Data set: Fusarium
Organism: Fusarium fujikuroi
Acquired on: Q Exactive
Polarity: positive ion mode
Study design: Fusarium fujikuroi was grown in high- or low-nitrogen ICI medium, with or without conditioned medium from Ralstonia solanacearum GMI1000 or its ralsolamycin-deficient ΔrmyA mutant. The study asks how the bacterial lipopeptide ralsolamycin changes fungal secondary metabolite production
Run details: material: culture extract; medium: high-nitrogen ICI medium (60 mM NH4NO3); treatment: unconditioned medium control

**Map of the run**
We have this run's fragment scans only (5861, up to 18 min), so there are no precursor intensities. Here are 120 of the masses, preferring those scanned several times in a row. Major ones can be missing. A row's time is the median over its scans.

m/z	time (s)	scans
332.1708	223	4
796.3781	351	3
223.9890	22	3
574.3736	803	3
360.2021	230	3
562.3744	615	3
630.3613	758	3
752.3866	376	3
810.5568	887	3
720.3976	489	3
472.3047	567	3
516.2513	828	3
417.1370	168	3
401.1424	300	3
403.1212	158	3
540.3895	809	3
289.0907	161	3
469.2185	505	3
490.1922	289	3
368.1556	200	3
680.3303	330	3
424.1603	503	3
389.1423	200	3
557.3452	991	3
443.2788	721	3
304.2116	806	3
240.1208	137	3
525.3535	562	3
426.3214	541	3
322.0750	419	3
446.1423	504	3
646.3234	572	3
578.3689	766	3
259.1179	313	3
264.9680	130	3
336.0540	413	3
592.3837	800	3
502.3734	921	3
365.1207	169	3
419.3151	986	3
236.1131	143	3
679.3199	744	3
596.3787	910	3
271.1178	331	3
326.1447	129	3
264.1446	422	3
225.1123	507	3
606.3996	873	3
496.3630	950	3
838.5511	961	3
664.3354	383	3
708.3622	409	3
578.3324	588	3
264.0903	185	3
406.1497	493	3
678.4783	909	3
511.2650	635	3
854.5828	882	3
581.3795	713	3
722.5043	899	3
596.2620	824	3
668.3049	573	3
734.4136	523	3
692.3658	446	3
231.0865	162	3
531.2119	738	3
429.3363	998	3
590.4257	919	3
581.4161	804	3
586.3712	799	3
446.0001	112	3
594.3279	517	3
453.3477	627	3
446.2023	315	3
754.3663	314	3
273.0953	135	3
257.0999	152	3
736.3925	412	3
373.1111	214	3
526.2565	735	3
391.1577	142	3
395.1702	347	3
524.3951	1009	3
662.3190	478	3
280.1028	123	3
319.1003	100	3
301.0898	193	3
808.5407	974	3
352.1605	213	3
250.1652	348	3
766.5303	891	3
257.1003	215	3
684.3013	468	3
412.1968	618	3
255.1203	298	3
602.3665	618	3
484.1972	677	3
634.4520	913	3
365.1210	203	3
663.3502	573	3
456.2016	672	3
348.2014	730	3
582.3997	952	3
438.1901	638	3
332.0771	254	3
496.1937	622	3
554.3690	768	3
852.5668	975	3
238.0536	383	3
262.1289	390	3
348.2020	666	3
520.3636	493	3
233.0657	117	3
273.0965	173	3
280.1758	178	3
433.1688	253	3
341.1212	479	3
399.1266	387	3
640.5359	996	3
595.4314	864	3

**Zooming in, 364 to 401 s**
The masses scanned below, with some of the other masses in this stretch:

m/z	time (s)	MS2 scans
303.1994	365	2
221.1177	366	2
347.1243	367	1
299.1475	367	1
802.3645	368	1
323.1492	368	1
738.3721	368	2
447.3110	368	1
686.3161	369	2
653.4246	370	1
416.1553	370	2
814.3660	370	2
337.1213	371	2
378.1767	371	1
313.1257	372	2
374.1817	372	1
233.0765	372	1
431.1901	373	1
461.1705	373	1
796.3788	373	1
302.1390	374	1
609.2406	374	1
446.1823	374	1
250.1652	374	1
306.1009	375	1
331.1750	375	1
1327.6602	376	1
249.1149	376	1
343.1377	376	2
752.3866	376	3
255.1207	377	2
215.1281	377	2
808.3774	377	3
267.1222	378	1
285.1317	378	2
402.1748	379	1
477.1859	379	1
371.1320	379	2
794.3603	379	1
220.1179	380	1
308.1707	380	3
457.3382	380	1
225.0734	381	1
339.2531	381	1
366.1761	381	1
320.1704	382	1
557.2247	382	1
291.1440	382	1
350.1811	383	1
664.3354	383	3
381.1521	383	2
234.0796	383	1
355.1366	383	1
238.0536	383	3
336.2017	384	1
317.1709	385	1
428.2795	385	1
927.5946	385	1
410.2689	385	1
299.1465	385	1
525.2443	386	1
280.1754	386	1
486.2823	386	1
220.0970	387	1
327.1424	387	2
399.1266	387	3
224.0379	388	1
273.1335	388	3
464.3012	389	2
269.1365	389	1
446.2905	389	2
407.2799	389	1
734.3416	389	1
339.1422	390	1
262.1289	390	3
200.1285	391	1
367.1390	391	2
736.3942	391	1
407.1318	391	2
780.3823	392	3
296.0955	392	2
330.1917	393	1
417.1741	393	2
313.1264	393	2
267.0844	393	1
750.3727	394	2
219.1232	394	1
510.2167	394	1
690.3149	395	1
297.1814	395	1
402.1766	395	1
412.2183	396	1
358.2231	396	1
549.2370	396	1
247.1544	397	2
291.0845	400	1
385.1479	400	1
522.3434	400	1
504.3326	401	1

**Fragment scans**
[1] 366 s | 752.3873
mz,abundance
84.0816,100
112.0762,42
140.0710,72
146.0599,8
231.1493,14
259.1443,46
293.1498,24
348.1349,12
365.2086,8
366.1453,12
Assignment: Low-mass fragments fit 140.0710 C7H10NO2+, 112.0762 C6H10NO+, 84.0816 C5H10N+.

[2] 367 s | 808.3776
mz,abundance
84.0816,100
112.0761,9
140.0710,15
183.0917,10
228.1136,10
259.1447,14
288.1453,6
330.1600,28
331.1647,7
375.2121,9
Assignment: Low-mass fragments fit 140.0710 C7H10NO2+, 112.0761 C6H10NO+, 84.0816 C5H10N+.

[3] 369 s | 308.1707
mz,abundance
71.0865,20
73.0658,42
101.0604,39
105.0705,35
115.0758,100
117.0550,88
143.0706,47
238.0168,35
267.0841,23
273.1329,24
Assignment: Ranked ion formulas (unconfirmed): C13H26NO7+ 0.66. If right, neutral C13H22O7, [M+NH4]+. If C13H26NO7+: assigned product ions: 273.1329 C13H21O6+, 117.0550 C5H9O3+, 115.0758 C6H11O2+, 105.0705 C8H9+, 101.0604 C5H9O2+, 73.0658 C4H9O+, 71.0865 C5H11+.

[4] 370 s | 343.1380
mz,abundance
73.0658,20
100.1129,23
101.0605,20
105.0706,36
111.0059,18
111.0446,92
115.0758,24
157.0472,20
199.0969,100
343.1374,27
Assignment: Best ion formula, uncertain: C16H23O8+. (p = 0.84).
Peak formulas, by exact mass:
  73.0658: C4H9O+
  101.0605: C5H9O2+
  105.0706: C8H9+
  111.0446: C6H7O2+
  115.0758: C6H11O2+
  199.0969: C10H15O4+
  343.1374: C16H23O8+ (precursor)

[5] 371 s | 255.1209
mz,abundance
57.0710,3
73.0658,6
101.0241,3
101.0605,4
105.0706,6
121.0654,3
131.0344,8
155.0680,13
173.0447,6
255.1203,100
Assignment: Low-mass fragments fit 105.0706 C8H9+, 101.0605 C5H9O2+, 101.0241 C4H5O3+.

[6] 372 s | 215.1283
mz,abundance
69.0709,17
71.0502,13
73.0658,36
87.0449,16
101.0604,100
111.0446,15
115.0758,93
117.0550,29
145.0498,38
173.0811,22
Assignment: Best ion formula, uncertain: C11H19O4+. (p = 0.53).
Peak formulas, by exact mass:
  69.0709: C5H9+
  71.0502: C4H7O+
  73.0658: C4H9O+
  87.0449: C4H7O2+
  101.0604: C5H9O2+
  111.0446: C6H7O2+
  115.0758: C6H11O2+
  117.0550: C5H9O3+
  145.0498: C6H9O4+
  173.0811: C8H13O4+

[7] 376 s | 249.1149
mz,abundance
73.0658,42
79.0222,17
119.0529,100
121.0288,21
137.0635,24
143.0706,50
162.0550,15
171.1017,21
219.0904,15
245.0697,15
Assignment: Ranked ion formulas (unconfirmed): C11H21O4S+ 0.52. If right, neutral C11H20O4S, [M+H]+. If C11H21O4S+: fragments: 171.1017 C9H15O3+, 137.0635 C5H13O2S+, 121.0288 C7H5O2+, 119.0529 C5H11OS+, 79.0222 C2H7OS+, 73.0658 C4H9O+.

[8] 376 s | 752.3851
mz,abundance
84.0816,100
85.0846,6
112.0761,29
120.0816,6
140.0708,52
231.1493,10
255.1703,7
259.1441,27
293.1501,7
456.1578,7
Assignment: Low-mass fragments fit 120.0816 C8H10N+, 112.0761 C6H10NO+, 84.0816 C5H10N+.

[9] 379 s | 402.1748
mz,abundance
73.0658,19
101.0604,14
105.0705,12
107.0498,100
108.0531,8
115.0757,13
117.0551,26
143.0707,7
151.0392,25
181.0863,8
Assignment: Ranked ion formulas (unconfirmed): C18H28NO9+ 0.67. If right, neutral C18H24O9, [M+NH4]+. If C18H28NO9+: peaks explained: 181.0863 C10H13O3+, 151.0392 C8H7O3+, 117.0551 C5H9O3+, 115.0757 C6H11O2+, 107.0498 C7H7O+, 105.0705 C8H9+, 101.0604 C5H9O2+, 73.0658 C4H9O+.

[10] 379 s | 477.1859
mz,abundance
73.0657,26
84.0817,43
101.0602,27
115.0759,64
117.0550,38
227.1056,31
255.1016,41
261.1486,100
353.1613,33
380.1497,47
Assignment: Ranked ion formulas (unconfirmed): C23H29N2O9+ 0.25. Low-mass fragments fit 117.0550 C5H9O3+, 115.0759 C6H11O2+, 101.0602 C5H9O2+, 84.0817 C5H10N+, 73.0657 C4H9O+.

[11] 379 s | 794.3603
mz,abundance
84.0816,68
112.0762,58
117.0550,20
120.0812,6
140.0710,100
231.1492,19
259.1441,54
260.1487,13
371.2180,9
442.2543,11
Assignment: Low-mass fragments fit 140.0710 C7H10NO2+, 120.0812 C8H10N+, 117.0550 C5H9O3+, 112.0762 C6H10NO+, 84.0816 C5H10N+.

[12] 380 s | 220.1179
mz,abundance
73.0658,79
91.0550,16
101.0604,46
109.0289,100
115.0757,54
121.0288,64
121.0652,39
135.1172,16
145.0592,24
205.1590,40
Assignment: Low-mass fragments fit 115.0757 C6H11O2+, 101.0604 C5H9O2+, 91.0550 C7H7+, 73.0658 C4H9O+.

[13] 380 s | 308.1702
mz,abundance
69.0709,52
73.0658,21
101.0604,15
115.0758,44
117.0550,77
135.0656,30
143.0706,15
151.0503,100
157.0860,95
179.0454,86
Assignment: Best ion formula, uncertain: C13H26NO7+. Another ion of the same compound would help confirm this. (p = 0.66).
Peak formulas, by exact mass:
  69.0709: C5H9+
  73.0658: C4H9O+
  101.0604: C5H9O2+
  115.0758: C6H11O2+
  117.0550: C5H9O3+
  135.0656: C5H11O4+
  157.0860: C8H13O3+

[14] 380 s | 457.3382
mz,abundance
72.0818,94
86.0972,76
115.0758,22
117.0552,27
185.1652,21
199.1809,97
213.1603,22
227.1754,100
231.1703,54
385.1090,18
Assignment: C23H45N4O5+; most likely C23H44N4O5 as [M+H]+. No structure assigned. (p = 0.92).
Peak formulas, by exact mass:
  72.0818: C4H10N+
  86.0972: C5H12N+
  115.0758: C6H11O2+
  117.0552: C5H9O3+
  185.1652: C10H21N2O+
  199.1809: C11H23N2O+
  213.1603: C11H21N2O2+
  227.1754: C12H23N2O2+
  231.1703: C11H23N2O3+

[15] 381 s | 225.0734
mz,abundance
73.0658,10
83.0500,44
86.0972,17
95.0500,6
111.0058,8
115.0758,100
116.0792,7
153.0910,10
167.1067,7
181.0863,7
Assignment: Low-mass fragments fit 115.0758 C6H11O2+, 95.0500 C6H7O+, 83.0500 C5H7O+, 73.0658 C4H9O+.

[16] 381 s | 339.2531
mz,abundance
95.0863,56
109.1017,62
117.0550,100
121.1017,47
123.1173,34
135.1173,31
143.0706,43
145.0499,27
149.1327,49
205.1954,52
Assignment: C20H35O4+; most likely C20H34O4 as [M+H]+. No structure assigned. (p = 0.98).
Peak formulas, by exact mass:
  95.0863: C7H11+
  109.1017: C8H13+
  117.0550: C5H9O3+
  121.1017: C9H13+
  123.1173: C9H15+
  135.1173: C10H15+
  145.0499: C6H9O4+
  149.1327: C11H17+
  205.1954: C15H25+

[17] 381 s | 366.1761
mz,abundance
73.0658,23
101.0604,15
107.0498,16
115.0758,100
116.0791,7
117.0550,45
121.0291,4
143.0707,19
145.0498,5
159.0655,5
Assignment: Ranked ion formulas (unconfirmed): C15H28NO9+ 0.63. If right, neutral C15H24O9, [M+NH4]+. If C15H28NO9+: assigned product ions: 159.0655 C7H11O4+, 145.0498 C6H9O4+, 121.0291 C7H5O2+, 117.0550 C5H9O3+, 115.0758 C6H11O2+, 107.0498 C7H7O+, 101.0604 C5H9O2+, 73.0658 C4H9O+.

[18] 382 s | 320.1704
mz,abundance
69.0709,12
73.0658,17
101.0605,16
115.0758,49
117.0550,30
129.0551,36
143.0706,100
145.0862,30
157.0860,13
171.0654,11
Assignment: C14H26NO7+; most likely C14H22O7 as [M+NH4]+. No structure assigned. This scan alone may not settle the call. (p = 0.78).
Peak formulas, by exact mass:
  69.0709: C5H9+
  73.0658: C4H9O+
  101.0605: C5H9O2+
  115.0758: C6H11O2+
  117.0550: C5H9O3+
  129.0551: C6H9O3+
  145.0862: C7H13O3+
  157.0860: C8H13O3+
  171.0654: C8H11O4+

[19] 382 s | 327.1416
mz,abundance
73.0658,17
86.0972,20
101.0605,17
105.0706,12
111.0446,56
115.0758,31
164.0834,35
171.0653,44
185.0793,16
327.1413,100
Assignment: Low-mass fragments fit 115.0758 C6H11O2+, 111.0446 C6H7O2+, 105.0706 C8H9+, 101.0605 C5H9O2+, 86.0972 C5H12N+.

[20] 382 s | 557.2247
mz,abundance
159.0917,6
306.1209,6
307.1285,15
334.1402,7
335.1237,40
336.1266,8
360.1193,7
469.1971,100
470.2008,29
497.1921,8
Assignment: Ranked ion formulas (unconfirmed): C27H33N4O9+ 0.12. Low-mass fragments fit 159.0917 C10H11N2+.

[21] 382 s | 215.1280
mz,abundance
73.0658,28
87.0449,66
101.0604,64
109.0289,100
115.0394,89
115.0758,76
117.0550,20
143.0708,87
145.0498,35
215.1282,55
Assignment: Best ion formula, uncertain: C11H19O4+. The call may need more than this one scan. (p = 0.81).
Peak formulas, by exact mass:
  73.0658: C4H9O+
  87.0449: C4H7O2+
  101.0604: C5H9O2+
  109.0289: C6H5O2+
  115.0394: C5H7O3+
  115.0758: C6H11O2+
  117.0550: C5H9O3+
  145.0498: C6H9O4+
  215.1282: C11H19O4+ (precursor)

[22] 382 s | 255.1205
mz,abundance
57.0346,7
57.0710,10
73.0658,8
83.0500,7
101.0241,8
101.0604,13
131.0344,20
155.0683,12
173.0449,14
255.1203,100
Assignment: Low-mass fragments fit 101.0604 C5H9O2+, 101.0241 C4H5O3+, 83.0500 C5H7O+, 73.0658 C4H9O+.

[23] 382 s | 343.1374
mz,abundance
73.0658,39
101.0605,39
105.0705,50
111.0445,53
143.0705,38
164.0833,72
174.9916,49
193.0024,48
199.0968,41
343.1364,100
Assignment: Low-mass fragments fit 111.0445 C6H7O2+, 105.0705 C8H9+, 101.0605 C5H9O2+.

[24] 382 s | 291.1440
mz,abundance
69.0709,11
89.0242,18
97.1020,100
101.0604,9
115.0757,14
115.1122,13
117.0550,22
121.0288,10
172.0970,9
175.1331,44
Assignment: C13H23O7+; most likely C13H22O7 as [M+H]+. No structure assigned. (p = 0.77).
Peak formulas, by exact mass:
  69.0709: C5H9+
  89.0242: C3H5O3+
  97.1020: C7H13+
  101.0604: C5H9O2+
  115.0757: C6H11O2+
  115.1122: C7H15O+
  117.0550: C5H9O3+
  121.0288: C7H5O2+
  175.1331: C9H19O3+

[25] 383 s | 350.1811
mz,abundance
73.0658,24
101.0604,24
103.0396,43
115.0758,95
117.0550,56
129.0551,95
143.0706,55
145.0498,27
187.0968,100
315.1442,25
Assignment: Best ion formula, uncertain: C15H28NO8+. (p = 0.75).
Peak formulas, by exact mass:
  73.0658: C4H9O+
  101.0604: C5H9O2+
  103.0396: C4H7O3+
  115.0758: C6H11O2+
  117.0550: C5H9O3+
  129.0551: C6H9O3+
  145.0498: C6H9O4+
  187.0968: C9H15O4+
  315.1442: C15H23O7+

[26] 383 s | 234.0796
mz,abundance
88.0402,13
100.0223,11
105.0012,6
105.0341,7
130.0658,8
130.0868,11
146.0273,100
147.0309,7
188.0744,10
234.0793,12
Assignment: C9H16NO4S+; most likely C9H15NO4S as [M+H]+. No structure assigned. (p = 0.98).
Peak formulas, by exact mass:
  88.0402: C3H6NO2+
  100.0223: C4H6NS+
  105.0012: C3H5O2S+
  105.0341: C7H5O+
  130.0658: C9H8N+
  130.0868: C6H12NO2+
  146.0273: C5H8NO2S+
  188.0744: C8H14NO2S+
  234.0793: C9H16NO4S+ (precursor)

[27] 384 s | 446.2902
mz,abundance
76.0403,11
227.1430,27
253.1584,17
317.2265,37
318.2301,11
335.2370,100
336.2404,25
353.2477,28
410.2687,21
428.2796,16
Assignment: Ion formula C26H40NO5+; adduct and structure open. (p = 0.99).
Peak formulas, by exact mass:
  76.0403: C2H6NO2+
  227.1430: C16H19O+
  253.1584: C18H21O+
  317.2265: C24H29+
  335.2370: C24H31O+
  353.2477: C24H33O2+
  410.2687: C26H36NO3+
  428.2796: C26H38NO4+

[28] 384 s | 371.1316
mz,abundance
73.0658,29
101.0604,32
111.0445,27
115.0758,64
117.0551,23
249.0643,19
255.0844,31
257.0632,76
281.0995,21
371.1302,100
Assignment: Low-mass fragments fit 117.0551 C5H9O3+, 115.0758 C6H11O2+, 111.0445 C6H7O2+, 101.0604 C5H9O2+, 73.0658 C4H9O+.

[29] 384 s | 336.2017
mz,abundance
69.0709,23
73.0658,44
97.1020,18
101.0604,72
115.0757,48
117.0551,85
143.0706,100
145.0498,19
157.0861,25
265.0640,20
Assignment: Ranked ion formulas (unconfirmed): C15H30NO7+ 0.35. Low-mass fragments fit 117.0551 C5H9O3+, 115.0757 C6H11O2+, 101.0604 C5H9O2+, 97.1020 C7H13+.

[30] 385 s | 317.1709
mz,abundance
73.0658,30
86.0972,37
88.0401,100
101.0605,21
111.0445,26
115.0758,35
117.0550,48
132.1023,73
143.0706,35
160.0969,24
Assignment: Best ion formula, uncertain: C14H25N2O6+. The call may need more than this one scan. (p = 0.64).
Peak formulas, by exact mass:
  73.0658: C4H9O+
  86.0972: C5H12N+
  88.0401: C3H6NO2+
  101.0605: C5H9O2+
  111.0445: C6H7O2+
  115.0758: C6H11O2+
  117.0550: C5H9O3+
  132.1023: C6H14NO2+
  160.0969: C7H14NO3+

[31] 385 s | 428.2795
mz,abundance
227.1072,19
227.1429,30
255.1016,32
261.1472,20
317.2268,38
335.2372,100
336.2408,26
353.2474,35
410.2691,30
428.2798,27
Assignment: Best ion formula, uncertain: C26H38NO4+. (p = 0.84).
Peak formulas, by exact mass:
  227.1072: C15H15O2+
  227.1429: C16H19O+
  255.1016: C16H15O3+
  317.2268: C24H29+
  335.2372: C24H31O+
  353.2474: C24H33O2+
  410.2691: C26H36NO3+
  428.2798: C26H38NO4+ (precursor)

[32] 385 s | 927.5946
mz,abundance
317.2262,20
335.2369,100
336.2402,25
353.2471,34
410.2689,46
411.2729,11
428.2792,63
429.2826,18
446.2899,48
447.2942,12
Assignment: Best ion formula, uncertain: C52H83N2O12+. (p = 0.83).
Peak formulas, by exact mass:
  317.2262: C24H29+
  335.2369: C24H31O+
  353.2471: C24H33O2+
  410.2689: C26H36NO3+
  428.2792: C26H38NO4+
  446.2899: C26H40NO5+

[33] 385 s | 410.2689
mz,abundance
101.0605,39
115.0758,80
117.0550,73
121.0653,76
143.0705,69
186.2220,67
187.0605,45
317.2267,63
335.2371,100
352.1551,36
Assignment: Best ion formula, uncertain: C26H36NO3+. Another ion of the same compound would help confirm this. (p = 0.81).
Peak formulas, by exact mass:
  101.0605: C5H9O2+
  115.0758: C6H11O2+
  117.0550: C5H9O3+
  121.0653: C8H9O+
  186.2220: C12H28N+
  317.2267: C24H29+
  335.2371: C24H31O+

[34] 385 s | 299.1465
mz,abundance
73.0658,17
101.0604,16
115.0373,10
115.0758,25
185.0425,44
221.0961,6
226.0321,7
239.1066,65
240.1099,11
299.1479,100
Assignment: Low-mass fragments fit 115.0758 C6H11O2+, 101.0604 C5H9O2+.

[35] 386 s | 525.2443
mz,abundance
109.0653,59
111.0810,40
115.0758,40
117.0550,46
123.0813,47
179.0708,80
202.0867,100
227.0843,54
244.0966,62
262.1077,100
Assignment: Ranked ion formulas (unconfirmed): C25H37N2O10+ 0.35. Low-mass fragments fit 123.0813 C8H11O+, 117.0550 C5H9O3+, 115.0758 C6H11O2+, 111.0810 C7H11O+, 109.0653 C7H9O+.

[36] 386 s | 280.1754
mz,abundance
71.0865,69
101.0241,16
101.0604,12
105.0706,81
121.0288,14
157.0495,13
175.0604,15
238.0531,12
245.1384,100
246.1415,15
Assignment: C12H26NO6+; most likely C12H22O6 as [M+NH4]+. No structure assigned. Another ion of the same compound would help confirm this. (p = 0.77).
Peak formulas, by exact mass:
  71.0865: C5H11+
  101.0241: C4H5O3+
  101.0604: C5H9O2+
  105.0706: C8H9+
  121.0288: C7H5O2+
  245.1384: C12H21O5+

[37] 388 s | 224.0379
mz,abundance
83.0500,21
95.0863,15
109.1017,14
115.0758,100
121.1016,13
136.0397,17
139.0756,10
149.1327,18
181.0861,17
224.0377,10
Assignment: Low-mass fragments fit 83.0500 C5H7O+.

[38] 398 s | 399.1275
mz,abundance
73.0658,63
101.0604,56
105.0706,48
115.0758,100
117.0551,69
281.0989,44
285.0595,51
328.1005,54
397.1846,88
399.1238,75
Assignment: Low-mass fragments fit 117.0551 C5H9O3+, 115.0758 C6H11O2+, 105.0706 C8H9+, 101.0604 C5H9O2+.

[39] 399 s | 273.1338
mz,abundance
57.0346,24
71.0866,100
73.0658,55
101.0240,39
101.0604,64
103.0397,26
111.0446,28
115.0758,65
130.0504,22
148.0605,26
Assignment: Low-mass fragments fit 115.0758 C6H11O2+, 111.0446 C6H7O2+, 103.0397 C4H7O3+, 101.0604 C5H9O2+, 101.0240 C4H5O3+, 73.0658 C4H9O+.

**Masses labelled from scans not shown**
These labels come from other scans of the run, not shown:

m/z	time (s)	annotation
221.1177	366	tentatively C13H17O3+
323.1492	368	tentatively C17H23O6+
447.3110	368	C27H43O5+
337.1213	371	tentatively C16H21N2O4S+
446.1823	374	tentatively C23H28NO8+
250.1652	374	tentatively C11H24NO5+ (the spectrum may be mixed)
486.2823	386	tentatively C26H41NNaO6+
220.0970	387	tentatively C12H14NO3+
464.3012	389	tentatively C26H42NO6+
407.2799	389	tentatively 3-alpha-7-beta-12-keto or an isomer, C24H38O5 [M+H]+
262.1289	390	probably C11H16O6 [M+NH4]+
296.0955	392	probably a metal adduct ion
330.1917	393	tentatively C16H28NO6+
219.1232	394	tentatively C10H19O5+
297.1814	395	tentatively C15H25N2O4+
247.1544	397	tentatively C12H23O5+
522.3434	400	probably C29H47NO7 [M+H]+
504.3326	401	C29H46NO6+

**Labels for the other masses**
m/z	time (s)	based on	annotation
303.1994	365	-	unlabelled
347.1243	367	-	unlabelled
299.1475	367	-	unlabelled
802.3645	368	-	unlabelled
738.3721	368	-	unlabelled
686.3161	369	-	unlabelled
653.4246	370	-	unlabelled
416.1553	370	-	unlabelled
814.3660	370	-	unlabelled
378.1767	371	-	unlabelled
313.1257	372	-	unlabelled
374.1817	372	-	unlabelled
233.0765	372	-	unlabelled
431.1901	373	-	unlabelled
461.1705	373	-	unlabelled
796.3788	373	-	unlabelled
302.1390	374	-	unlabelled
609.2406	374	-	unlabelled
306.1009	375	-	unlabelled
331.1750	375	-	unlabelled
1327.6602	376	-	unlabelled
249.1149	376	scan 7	unlabelled
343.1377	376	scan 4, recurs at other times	tentatively C16H23O8+ (perhaps background, or a peak's tail)
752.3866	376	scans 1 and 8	unlabelled
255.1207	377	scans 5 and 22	unlabelled
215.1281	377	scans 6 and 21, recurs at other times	tentatively C11H19O4+ (perhaps background, or a peak's tail)
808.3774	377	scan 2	unlabelled
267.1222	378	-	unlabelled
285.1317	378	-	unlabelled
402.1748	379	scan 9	unlabelled
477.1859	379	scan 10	unlabelled
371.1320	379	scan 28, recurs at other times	unlabelled (perhaps background, or a peak's tail)
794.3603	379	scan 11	unlabelled
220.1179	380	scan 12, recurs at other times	unlabelled (perhaps background, or a peak's tail)
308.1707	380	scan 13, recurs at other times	tentatively C13H26NO7+ (perhaps background, or a peak's tail)
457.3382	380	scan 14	probably C23H44N4O5 [M+H]+
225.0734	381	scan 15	unlabelled
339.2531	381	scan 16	probably C20H34O4 [M+H]+
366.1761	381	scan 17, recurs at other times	unlabelled (perhaps background, or a peak's tail)
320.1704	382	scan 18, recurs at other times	probably C14H22O7 [M+NH4]+ (perhaps background, or a peak's tail)
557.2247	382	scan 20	unlabelled
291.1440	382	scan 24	probably C13H22O7 [M+H]+
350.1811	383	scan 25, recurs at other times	tentatively C15H28NO8+ (perhaps background, or a peak's tail)
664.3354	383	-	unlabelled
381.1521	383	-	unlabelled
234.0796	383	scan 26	probably C9H15NO4S [M+H]+
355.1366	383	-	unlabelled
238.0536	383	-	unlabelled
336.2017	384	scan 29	unlabelled
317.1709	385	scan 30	tentatively C14H25N2O6+
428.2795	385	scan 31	tentatively C26H38NO4+
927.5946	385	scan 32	tentatively C52H83N2O12+
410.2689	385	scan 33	tentatively C26H36NO3+
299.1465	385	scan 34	unlabelled
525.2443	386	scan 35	unlabelled
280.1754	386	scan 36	probably C12H22O6 [M+NH4]+
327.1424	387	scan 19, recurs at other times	unlabelled (perhaps background, or a peak's tail)
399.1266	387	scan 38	unlabelled
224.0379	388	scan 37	unlabelled
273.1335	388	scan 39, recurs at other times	unlabelled (perhaps background, or a peak's tail)
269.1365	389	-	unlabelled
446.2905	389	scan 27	C26H40NO5+
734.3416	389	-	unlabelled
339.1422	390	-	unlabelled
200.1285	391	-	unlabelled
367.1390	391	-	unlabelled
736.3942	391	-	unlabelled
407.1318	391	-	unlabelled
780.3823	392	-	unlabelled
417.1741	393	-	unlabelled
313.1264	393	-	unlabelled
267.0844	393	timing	probably [M+Na]+ of the molecule that gives 262.1289 (C11H16O6)
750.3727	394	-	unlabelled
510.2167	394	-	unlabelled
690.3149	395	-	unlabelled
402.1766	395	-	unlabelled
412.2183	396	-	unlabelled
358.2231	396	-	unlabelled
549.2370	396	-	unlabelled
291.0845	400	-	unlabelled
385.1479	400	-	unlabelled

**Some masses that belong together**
- At 390 s, 2 masses probably come from one molecule, C11H16O6: 262.1289 [M+NH4]+ and 267.0844 [M+Na]+.